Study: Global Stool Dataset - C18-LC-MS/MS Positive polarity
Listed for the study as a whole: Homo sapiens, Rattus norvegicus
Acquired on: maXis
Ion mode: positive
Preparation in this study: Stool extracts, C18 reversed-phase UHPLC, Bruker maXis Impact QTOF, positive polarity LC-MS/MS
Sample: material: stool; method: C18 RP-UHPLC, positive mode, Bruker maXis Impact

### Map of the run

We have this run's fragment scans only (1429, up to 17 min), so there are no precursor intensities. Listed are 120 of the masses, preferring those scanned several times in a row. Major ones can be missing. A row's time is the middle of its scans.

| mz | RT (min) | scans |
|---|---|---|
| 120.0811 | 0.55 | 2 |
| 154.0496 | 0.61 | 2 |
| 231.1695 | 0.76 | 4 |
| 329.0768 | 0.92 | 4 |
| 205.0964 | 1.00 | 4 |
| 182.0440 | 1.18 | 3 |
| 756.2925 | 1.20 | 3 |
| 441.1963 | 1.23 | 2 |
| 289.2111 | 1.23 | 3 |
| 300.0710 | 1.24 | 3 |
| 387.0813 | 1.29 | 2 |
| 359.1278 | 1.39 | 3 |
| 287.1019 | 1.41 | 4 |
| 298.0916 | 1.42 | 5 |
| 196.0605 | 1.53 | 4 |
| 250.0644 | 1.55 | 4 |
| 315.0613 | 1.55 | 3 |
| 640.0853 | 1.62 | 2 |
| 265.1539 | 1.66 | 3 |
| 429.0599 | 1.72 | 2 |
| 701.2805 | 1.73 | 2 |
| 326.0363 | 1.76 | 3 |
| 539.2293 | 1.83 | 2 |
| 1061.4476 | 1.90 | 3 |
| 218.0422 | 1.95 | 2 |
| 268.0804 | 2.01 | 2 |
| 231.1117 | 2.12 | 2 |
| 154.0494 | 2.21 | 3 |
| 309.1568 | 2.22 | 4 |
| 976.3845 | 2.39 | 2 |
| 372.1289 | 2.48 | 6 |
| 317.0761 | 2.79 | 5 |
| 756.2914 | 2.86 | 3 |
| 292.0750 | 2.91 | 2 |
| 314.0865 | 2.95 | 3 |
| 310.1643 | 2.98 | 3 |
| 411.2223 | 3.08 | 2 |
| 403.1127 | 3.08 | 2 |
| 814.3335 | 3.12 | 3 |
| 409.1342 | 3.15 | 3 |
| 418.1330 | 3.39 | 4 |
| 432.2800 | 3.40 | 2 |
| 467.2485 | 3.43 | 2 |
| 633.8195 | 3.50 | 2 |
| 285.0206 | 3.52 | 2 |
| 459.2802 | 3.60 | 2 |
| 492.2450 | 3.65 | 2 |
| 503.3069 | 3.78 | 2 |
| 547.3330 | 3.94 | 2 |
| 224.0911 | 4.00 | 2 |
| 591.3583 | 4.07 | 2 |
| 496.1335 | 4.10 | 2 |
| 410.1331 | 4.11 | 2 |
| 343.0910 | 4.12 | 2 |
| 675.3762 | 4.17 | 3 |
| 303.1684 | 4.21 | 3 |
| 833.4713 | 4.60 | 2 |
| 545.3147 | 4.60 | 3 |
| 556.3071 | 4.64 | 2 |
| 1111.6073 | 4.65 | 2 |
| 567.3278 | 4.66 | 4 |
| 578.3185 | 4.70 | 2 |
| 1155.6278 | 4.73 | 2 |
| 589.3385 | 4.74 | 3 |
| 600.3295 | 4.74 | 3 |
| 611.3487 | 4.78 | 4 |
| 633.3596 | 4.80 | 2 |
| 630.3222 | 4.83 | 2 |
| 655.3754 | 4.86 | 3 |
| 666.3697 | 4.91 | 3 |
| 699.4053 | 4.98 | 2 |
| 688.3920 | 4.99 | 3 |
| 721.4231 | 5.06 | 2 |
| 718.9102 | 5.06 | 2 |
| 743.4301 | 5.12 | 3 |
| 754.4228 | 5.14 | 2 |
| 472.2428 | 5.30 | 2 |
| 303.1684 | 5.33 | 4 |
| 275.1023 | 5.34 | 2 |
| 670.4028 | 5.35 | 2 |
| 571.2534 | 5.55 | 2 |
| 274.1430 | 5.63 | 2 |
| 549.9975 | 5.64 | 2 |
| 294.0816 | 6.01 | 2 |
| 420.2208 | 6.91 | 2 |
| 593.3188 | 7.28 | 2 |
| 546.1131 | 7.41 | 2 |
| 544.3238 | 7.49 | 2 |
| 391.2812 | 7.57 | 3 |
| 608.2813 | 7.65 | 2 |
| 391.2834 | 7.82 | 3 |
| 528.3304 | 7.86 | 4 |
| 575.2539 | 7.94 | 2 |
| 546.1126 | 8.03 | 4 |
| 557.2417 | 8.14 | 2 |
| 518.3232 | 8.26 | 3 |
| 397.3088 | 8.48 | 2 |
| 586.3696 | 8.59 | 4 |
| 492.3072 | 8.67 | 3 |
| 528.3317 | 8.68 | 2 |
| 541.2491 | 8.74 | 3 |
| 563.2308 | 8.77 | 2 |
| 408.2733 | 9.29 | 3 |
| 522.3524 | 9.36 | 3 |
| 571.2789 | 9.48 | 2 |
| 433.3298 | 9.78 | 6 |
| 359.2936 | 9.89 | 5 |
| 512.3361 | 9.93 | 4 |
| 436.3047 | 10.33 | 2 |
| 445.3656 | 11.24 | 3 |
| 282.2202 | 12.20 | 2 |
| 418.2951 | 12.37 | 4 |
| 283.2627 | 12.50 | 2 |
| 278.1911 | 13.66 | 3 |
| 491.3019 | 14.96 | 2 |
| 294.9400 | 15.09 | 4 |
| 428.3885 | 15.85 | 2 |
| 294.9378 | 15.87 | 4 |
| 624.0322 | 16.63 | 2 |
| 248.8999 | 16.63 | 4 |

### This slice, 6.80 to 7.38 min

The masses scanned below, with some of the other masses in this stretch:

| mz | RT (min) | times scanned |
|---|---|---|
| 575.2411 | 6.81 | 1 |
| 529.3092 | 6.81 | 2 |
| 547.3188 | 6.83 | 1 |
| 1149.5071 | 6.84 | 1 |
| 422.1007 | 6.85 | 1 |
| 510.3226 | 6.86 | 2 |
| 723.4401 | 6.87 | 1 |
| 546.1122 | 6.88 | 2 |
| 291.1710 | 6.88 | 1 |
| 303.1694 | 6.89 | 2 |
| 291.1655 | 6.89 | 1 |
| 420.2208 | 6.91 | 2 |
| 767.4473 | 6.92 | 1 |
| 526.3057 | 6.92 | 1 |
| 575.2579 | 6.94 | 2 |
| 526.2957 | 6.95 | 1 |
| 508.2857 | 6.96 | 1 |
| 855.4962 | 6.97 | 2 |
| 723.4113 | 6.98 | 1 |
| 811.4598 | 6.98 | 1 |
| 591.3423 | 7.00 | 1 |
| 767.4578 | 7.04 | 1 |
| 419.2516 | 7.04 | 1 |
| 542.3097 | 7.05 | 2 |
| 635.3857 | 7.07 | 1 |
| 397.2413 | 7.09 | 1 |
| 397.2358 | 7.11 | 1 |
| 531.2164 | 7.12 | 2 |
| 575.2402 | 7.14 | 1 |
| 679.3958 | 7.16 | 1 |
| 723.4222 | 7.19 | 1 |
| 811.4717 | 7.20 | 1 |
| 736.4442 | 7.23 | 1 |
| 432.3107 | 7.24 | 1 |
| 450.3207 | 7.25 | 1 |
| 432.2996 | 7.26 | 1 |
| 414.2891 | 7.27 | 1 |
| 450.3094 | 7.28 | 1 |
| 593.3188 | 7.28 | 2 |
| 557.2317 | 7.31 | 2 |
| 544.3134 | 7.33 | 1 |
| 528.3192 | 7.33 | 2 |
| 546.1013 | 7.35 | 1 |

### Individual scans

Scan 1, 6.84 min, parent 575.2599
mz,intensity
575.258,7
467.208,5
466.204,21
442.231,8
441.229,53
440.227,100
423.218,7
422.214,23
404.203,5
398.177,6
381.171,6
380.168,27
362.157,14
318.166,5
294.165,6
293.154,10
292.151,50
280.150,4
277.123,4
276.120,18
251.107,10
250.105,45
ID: C33H35FN2O6, [M+H]+: para-Hydroxyatorvastatin or an isomer (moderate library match). CC(C)c1c(C(=O)Nc2ccc(O)cc2)c(-c2ccccc2)c(-c2ccc(F)cc2)n1CCC(O)CC(O)CC(=O)O The isomer ortho-Hydroxyatorvastatin (CC(C)c1c(C(=O)Nc2ccccc2O)c(-c2ccccc2)c(-c2ccc(F)cc2)n1CCC(O)CC(O)CC(=O)O) fits about as well.

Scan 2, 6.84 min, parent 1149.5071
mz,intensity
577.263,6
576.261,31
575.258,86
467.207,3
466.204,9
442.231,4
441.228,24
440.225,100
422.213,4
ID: Tentative composition C66H71F2N4O12+.

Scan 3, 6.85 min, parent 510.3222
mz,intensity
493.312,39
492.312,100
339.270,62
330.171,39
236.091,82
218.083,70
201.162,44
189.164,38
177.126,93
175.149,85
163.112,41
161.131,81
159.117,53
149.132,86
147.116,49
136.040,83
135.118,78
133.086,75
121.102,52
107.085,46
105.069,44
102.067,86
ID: Tentative composition C28H48NO5S+.
Peaks: 492.312 = C28H46NO4S+; 330.171 = C16H28NO4S+; 218.083 = C9H16NO3S+; 201.162 = C15H21+; 177.126 = C12H17O+; 163.112 = C11H15O+; 161.131 = C12H17+; 159.117 = C12H15+; 149.132 = C11H17+; 147.116 = C11H15+; 136.040 = C7H6NO2+; 135.118 = C10H15+; 121.102 = C9H13+; 107.085 = C8H11+; 105.069 = C8H9+

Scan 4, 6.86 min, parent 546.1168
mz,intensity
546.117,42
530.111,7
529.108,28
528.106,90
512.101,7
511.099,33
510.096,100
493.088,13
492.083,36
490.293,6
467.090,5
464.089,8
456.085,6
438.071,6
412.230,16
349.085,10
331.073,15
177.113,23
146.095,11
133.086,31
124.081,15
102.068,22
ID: Likely formula C27H19N3O10 ([M+H]+, ion C27H20N3O10+).
Ranked candidates for C27H19N3O10 [M+H]+: 13% O=C(O)c1cc(N=C2C=C(Nc3ccc(O)c(C(=O)O)c3)C(=Nc3ccc(O)c(C(=O)O)c3)C=C2O)ccc1O; 87% none of these
Peaks: 546.117 = C27H20N3O10+ (precursor); 528.106 = C27H18N3O9+; 510.096 = C27H16N3O8+; 492.083 = C27H14N3O7+; 464.089 = C26H14N3O6+

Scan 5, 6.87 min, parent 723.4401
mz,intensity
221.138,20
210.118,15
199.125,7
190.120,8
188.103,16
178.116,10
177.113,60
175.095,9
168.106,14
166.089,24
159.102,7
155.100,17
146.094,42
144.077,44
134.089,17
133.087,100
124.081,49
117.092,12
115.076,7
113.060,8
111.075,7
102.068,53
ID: [M+H]+ of C32H66O17; probably HO-PEG16-OH, OCCOCCOCCOCCOCCOCCOCCOCCOCCOCCOCCOCCOCCOCCOCCOCCO or a near isomer.
Ranked candidates for C32H66O17 [M+H]+: 43% HO-PEG16-OH, OCCOCCOCCOCCOCCOCCOCCOCCOCCOCCOCCOCCOCCOCCOCCOCCO; 57% none of these
Peaks: 221.138 = C10H21O5+; 177.113 = C8H17O4+; 175.095 = C8H15O4+; 159.102 = C8H15O3+; 133.087 = C6H13O3+; 117.092 = C6H13O2+; 115.076 = C6H11O2+; 113.060 = C6H9O2+

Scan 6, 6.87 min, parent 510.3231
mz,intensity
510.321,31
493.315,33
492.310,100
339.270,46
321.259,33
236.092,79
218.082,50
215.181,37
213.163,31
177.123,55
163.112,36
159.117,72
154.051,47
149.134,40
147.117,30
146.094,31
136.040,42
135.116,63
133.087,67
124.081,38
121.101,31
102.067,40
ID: Ion formula C31H44NO5+; adduct and structure open.
Peaks: 510.321 = C31H44NO5+ (precursor); 492.310 = C31H42NO4+; 339.270 = C24H35O+; 236.092 = C12H14NO4+; 218.082 = C12H12NO3+; 213.163 = C16H21+; 163.112 = C11H15O+; 159.117 = C12H15+; 147.117 = C11H15+; 146.094 = C10H12N+; 136.040 = C7H6NO2+; 135.116 = C10H15+; 121.101 = C9H13+

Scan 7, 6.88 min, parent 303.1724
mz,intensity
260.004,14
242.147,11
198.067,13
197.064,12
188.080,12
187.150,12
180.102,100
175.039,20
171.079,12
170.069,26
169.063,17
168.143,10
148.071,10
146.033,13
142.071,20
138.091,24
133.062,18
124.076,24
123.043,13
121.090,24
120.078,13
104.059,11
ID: Likely formula C17H22N2O3 ([M+H]+, ion C17H23N2O3+). A better scan would help confirm this.
Ranked candidates for C17H22N2O3 [M+H]+: 15% CCC1=C(C)C(=O)NC1=Cc1[nH]c(C)c(CCC(=O)O)c1C; 3% CCC1=C(CC)C(=Cc2[nH]cc(CCC(=O)O)c2C)NC1=O; 82% none of these
Peaks: 180.102 = C10H14NO2+; 175.039 = C10H7O3+; 171.079 = C12H11O+; 169.063 = C12H9O+; 138.091 = C8H12NO+; 133.062 = C4H9N2O3+; 124.076 = C7H10NO+; 123.043 = C7H7O2+; 120.078 = C8H10N+

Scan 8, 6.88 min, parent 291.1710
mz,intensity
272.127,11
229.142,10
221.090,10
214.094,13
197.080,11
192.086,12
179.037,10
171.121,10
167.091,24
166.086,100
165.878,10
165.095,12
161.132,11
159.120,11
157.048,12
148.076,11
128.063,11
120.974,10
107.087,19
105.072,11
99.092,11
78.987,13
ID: Tentative composition C16H23N2O3+. A better scan would help confirm this.

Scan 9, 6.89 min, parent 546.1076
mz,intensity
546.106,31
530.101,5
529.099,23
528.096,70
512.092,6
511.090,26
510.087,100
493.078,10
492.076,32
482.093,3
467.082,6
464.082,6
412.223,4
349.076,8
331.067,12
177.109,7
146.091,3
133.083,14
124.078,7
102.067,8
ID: Tentative composition C27H20N3O10+. A better scan would help confirm this.
Peaks: 546.106 = C27H20N3O10+ (precursor); 528.096 = C27H18N3O9+; 510.087 = C27H16N3O8+; 492.076 = C27H14N3O7+; 102.067 = C3H8N3O+

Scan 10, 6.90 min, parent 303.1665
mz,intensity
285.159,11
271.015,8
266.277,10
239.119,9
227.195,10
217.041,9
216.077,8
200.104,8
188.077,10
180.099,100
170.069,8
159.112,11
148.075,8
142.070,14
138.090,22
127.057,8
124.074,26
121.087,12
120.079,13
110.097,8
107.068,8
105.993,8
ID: Tentative composition C17H23N2O3+. A better scan would help confirm this. Some main peaks are unassigned, so the spectrum may be mixed.

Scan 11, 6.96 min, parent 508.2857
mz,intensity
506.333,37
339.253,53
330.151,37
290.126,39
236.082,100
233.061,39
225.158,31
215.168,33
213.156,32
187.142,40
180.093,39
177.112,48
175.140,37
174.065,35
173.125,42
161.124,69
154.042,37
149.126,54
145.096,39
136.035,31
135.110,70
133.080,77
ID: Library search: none. Formula: undetermined. Fragments with one fitting formula: 149.126 C6H17N2O2+.

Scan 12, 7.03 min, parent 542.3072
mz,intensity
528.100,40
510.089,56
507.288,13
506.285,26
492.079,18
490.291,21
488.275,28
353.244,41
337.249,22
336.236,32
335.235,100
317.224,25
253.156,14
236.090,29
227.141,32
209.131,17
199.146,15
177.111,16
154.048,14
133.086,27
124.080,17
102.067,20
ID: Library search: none. Formula: undetermined. Neutral losses: 2 H2O to 506.285, 3 H2O to 488.275.

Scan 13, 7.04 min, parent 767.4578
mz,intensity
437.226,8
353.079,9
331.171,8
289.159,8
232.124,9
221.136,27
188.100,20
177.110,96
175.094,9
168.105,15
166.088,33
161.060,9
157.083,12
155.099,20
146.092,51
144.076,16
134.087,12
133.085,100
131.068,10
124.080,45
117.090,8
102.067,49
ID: Tentatively HO-PEG17-OH, OCCOCCOCCOCCOCCOCCOCCOCCOCCOCCOCCOCCOCCOCCOCCOCCOCCO (C34H70O18, [M+H]+).
Ranked candidates for C34H70O18 [M+H]+: 57% HO-PEG17-OH, OCCOCCOCCOCCOCCOCCOCCOCCOCCOCCOCCOCCOCCOCCOCCOCCOCCO; 43% none of these
Peaks: 331.171 = C16H27O7+; 289.159 = C21H21O+; 221.136 = C10H21O5+; 177.110 = C8H17O4+; 175.094 = C8H15O4+; 161.060 = C10H9O2+; 133.085 = C6H13O3+; 117.090 = C6H13O2+

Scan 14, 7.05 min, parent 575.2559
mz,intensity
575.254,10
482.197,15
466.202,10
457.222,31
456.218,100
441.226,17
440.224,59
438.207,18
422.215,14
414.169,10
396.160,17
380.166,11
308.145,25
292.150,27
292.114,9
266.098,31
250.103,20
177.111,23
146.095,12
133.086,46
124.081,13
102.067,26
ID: Tentatively CC(C)c1c(C(=O)N(O)c2ccccc2)c(-c2ccccc2)c(-c2ccc(F)cc2)n1CCC(O)CC(O)CC(=O)O or a related isomer (C33H35FN2O6, [M+H]+). Likely class: Pyrroles.
Peaks: 575.254 = C33H36FN2O6+ (precursor); 250.103 = C17H13FN+; 146.095 = C10H12N+

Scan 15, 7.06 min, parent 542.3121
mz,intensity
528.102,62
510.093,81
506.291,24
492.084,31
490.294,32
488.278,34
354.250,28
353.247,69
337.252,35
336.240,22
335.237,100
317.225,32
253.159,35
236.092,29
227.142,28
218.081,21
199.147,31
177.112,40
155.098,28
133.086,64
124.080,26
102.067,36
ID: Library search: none. Formula: undetermined. Neutral losses: 2 H2O to 506.291, 3 H2O to 488.278.

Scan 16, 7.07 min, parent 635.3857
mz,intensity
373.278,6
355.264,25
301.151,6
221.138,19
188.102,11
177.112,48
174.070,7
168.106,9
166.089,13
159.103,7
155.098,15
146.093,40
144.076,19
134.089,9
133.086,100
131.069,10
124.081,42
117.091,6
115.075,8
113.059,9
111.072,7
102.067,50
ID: Tentatively HO-PEG14-OH, OCCOCCOCCOCCOCCOCCOCCOCCOCCOCCOCCOCCOCCOCCO (C28H58O15, [M+H]+).
Ranked candidates for C28H58O15 [M+H]+: 51% HO-PEG14-OH, OCCOCCOCCOCCOCCOCCOCCOCCOCCOCCOCCOCCOCCOCCO; 49% none of these
Peaks: 221.138 = C10H21O5+; 177.112 = C8H17O4+; 133.086 = C6H13O3+; 131.069 = C6H11O3+; 117.091 = C6H13O2+; 115.075 = C6H11O2+; 113.059 = C6H9O2+

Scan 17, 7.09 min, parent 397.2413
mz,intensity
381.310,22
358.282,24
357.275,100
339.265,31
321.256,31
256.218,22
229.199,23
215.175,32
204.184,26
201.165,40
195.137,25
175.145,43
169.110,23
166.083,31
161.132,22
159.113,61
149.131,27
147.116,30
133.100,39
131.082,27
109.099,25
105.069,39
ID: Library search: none. Formula: undetermined. Fragments with one fitting formula: 161.132 C12H17+.

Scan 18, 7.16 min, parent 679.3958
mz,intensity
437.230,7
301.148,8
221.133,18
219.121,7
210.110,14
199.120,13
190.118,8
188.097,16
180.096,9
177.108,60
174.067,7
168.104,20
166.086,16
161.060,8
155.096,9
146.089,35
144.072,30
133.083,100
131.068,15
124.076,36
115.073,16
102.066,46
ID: Ion formula C42H56NaO6+; adduct and structure open. Another ion of the same compound would help confirm this. Some main peaks are unassigned, so the spectrum may be mixed.

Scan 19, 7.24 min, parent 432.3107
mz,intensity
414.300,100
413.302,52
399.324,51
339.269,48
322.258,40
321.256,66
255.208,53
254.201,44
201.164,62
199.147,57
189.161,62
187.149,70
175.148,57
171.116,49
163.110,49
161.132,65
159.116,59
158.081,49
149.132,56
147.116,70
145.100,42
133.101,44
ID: Glycoursodeoxycholic acid, CC(CCC(=O)NCC(=O)O)C1CCC2C3C(O)CC4CC(O)CCC4(C)C3CCC12C or a close isomer (C26H43NO5, [M+H-H2O]+).
Ranked candidates: 48% Glycoursodeoxycholic acid, CC(CCC(=O)NCC(=O)O)C1CCC2C3C(O)CC4CC(O)CCC4(C)C3CCC12C as [M+H-H2O]+; 12% CC(CCC(=O)NCC(=O)O)C1CCC2C3CC=C4CC(O)CCC4(C)C3CCC12C as [M+H]+; 4% Glycohyodeoxycholic acid, CC(CCC(=O)NCC(=O)O)C1CCC2C3CC(O)C4CC(O)CCC4(C)C3CCC12C as [M+H-H2O]+; 36% none of these
Peaks: 414.300 = C26H40NO3+; 339.269 = C24H35O+; 321.256 = C24H33+; 255.208 = C19H27+; 201.164 = C15H21+; 199.147 = C15H19+; 189.161 = C14H21+; 175.148 = C13H19+; 171.116 = C13H15+; 163.110 = C11H15O+; 161.132 = C12H17+; 159.116 = C12H15+; 158.081 = C7H12NO3+; 149.132 = C11H17+; 147.116 = C11H15+; 145.100 = C11H13+; 133.101 = C10H13+

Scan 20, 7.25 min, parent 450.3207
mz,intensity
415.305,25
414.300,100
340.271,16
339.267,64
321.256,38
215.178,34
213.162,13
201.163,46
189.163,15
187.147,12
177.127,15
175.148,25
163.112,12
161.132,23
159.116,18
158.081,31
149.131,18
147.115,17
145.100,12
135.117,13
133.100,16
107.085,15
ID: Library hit: Glycoursodeoxycholic acid; C26H43NO5; [M+H]+; C(=O)(O)CNC(=O)CCC(C)C1CCC2C3C(O)CC4CC(O)CCC4(C)C3CCC12C. Could also be glycodeoxycholic acid (CC(CCC(=O)NCC(=O)O)C1CCC2C3CCC4CC(O)CCC4(C)C3CC(O)C12C).
Peaks: 414.300 = C26H40NO3+; 339.267 = C24H35O+; 321.256 = C24H33+; 215.178 = C16H23+; 213.162 = C16H21+; 201.163 = C15H21+; 189.163 = C14H21+; 187.147 = C14H19+; 177.127 = C12H17O+; 175.148 = C13H19+; 163.112 = C11H15O+; 161.132 = C12H17+; 159.116 = C12H15+; 158.081 = C7H12NO3+; 149.131 = C11H17+; 147.115 = C11H15+; 145.100 = C11H13+; 135.117 = C10H15+; 133.100 = C10H13+; 107.085 = C8H11+

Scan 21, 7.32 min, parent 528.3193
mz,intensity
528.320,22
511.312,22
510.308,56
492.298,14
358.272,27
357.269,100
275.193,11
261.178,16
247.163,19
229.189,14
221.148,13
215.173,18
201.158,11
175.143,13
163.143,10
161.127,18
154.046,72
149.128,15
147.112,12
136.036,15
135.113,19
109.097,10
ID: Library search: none. Formula candidates: C31H43N3NaO3+, score 0.09. Neutral losses: H2O to 510.308, 2 H2O to 492.298.

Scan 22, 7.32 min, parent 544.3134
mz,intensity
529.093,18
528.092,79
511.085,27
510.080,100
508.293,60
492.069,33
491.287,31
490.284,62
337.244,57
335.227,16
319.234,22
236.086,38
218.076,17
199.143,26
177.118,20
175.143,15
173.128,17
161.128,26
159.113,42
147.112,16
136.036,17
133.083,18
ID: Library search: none. Formula: undetermined. Neutral losses: 2 H2O to 508.293, 3 H2O to 490.284.

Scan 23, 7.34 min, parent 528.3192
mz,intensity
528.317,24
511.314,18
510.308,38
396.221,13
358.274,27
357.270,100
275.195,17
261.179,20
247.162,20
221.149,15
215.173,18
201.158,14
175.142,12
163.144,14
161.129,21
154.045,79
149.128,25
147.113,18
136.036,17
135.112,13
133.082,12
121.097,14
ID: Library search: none. Formula: undetermined. Neutral losses: H2O to 510.308.

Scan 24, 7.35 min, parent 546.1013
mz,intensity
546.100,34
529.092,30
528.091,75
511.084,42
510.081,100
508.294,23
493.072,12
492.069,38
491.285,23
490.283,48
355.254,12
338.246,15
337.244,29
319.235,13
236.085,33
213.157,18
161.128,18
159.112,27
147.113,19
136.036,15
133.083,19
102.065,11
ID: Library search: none. Formula: undetermined. Neutral losses: H2O to 528.091, 2 H2O to 510.081, 3 H2O to 492.069.

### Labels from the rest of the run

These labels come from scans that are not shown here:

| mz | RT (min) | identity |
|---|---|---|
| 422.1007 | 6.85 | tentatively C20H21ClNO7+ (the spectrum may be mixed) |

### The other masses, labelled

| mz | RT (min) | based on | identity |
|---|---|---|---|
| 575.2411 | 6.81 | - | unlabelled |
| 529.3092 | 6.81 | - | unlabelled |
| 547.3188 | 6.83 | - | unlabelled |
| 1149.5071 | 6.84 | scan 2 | tentatively C66H71F2N4O12+ |
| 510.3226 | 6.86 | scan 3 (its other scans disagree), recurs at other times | tentatively C28H48NO5S+ (perhaps background, or a peak's tail) |
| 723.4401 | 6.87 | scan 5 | likely HO-PEG16-OH or an isomer, C32H66O17 [M+H]+, usually a lab contaminant |
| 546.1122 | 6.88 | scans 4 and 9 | probably C27H19N3O10 [M+H]+ |
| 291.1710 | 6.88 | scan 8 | tentatively C16H23N2O3+ |
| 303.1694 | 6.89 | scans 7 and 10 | probably C17H22N2O3 [M+H]+ |
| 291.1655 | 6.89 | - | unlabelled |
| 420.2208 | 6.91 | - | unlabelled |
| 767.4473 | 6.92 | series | probably an ethoxylated polymer, one of a series 44.026 Da apart in neutral mass |
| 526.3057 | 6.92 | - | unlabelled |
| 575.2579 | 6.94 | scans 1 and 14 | tentatively para-Hydroxyatorvastatin or an isomer, C33H35FN2O6 [M+H]+ |
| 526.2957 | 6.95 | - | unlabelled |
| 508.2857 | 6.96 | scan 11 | unlabelled |
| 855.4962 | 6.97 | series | probably an ethoxylated polymer, one of a series 44.026 Da apart in neutral mass |
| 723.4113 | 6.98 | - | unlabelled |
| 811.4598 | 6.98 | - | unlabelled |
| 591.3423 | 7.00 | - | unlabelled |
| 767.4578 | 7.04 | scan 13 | tentatively HO-PEG17-OH, C34H70O18 [M+H]+, usually a lab contaminant |
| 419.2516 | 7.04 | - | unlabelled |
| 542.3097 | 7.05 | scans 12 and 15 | unlabelled |
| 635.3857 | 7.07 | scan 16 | tentatively HO-PEG14-OH, C28H58O15 [M+H]+, usually a lab contaminant |
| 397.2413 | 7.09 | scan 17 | unlabelled |
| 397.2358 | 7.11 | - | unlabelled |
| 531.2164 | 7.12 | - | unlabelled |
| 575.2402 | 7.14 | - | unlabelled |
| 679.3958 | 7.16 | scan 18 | probably C42H56NaO6+ (the spectrum may be mixed), in a PEG-type series, so probably a contaminant |
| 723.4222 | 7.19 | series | probably an ethoxylated polymer, one of a series 44.026 Da apart in neutral mass |
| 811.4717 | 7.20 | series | probably an ethoxylated polymer, one of a series 44.026 Da apart in neutral mass |
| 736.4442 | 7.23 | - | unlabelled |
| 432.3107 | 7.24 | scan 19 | Glycoursodeoxycholic acid or an isomer, C26H43NO5 [M+H-H2O]+ |
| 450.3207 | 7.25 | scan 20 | putatively Glycoursodeoxycholic acid or an isomer, C26H43NO5 [M+H]+ |
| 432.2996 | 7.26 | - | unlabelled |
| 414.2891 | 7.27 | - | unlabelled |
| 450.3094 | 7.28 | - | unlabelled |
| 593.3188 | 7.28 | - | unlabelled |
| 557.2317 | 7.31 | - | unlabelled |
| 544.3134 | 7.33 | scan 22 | unlabelled |
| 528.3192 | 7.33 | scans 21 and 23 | unlabelled |
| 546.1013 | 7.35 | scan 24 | unlabelled |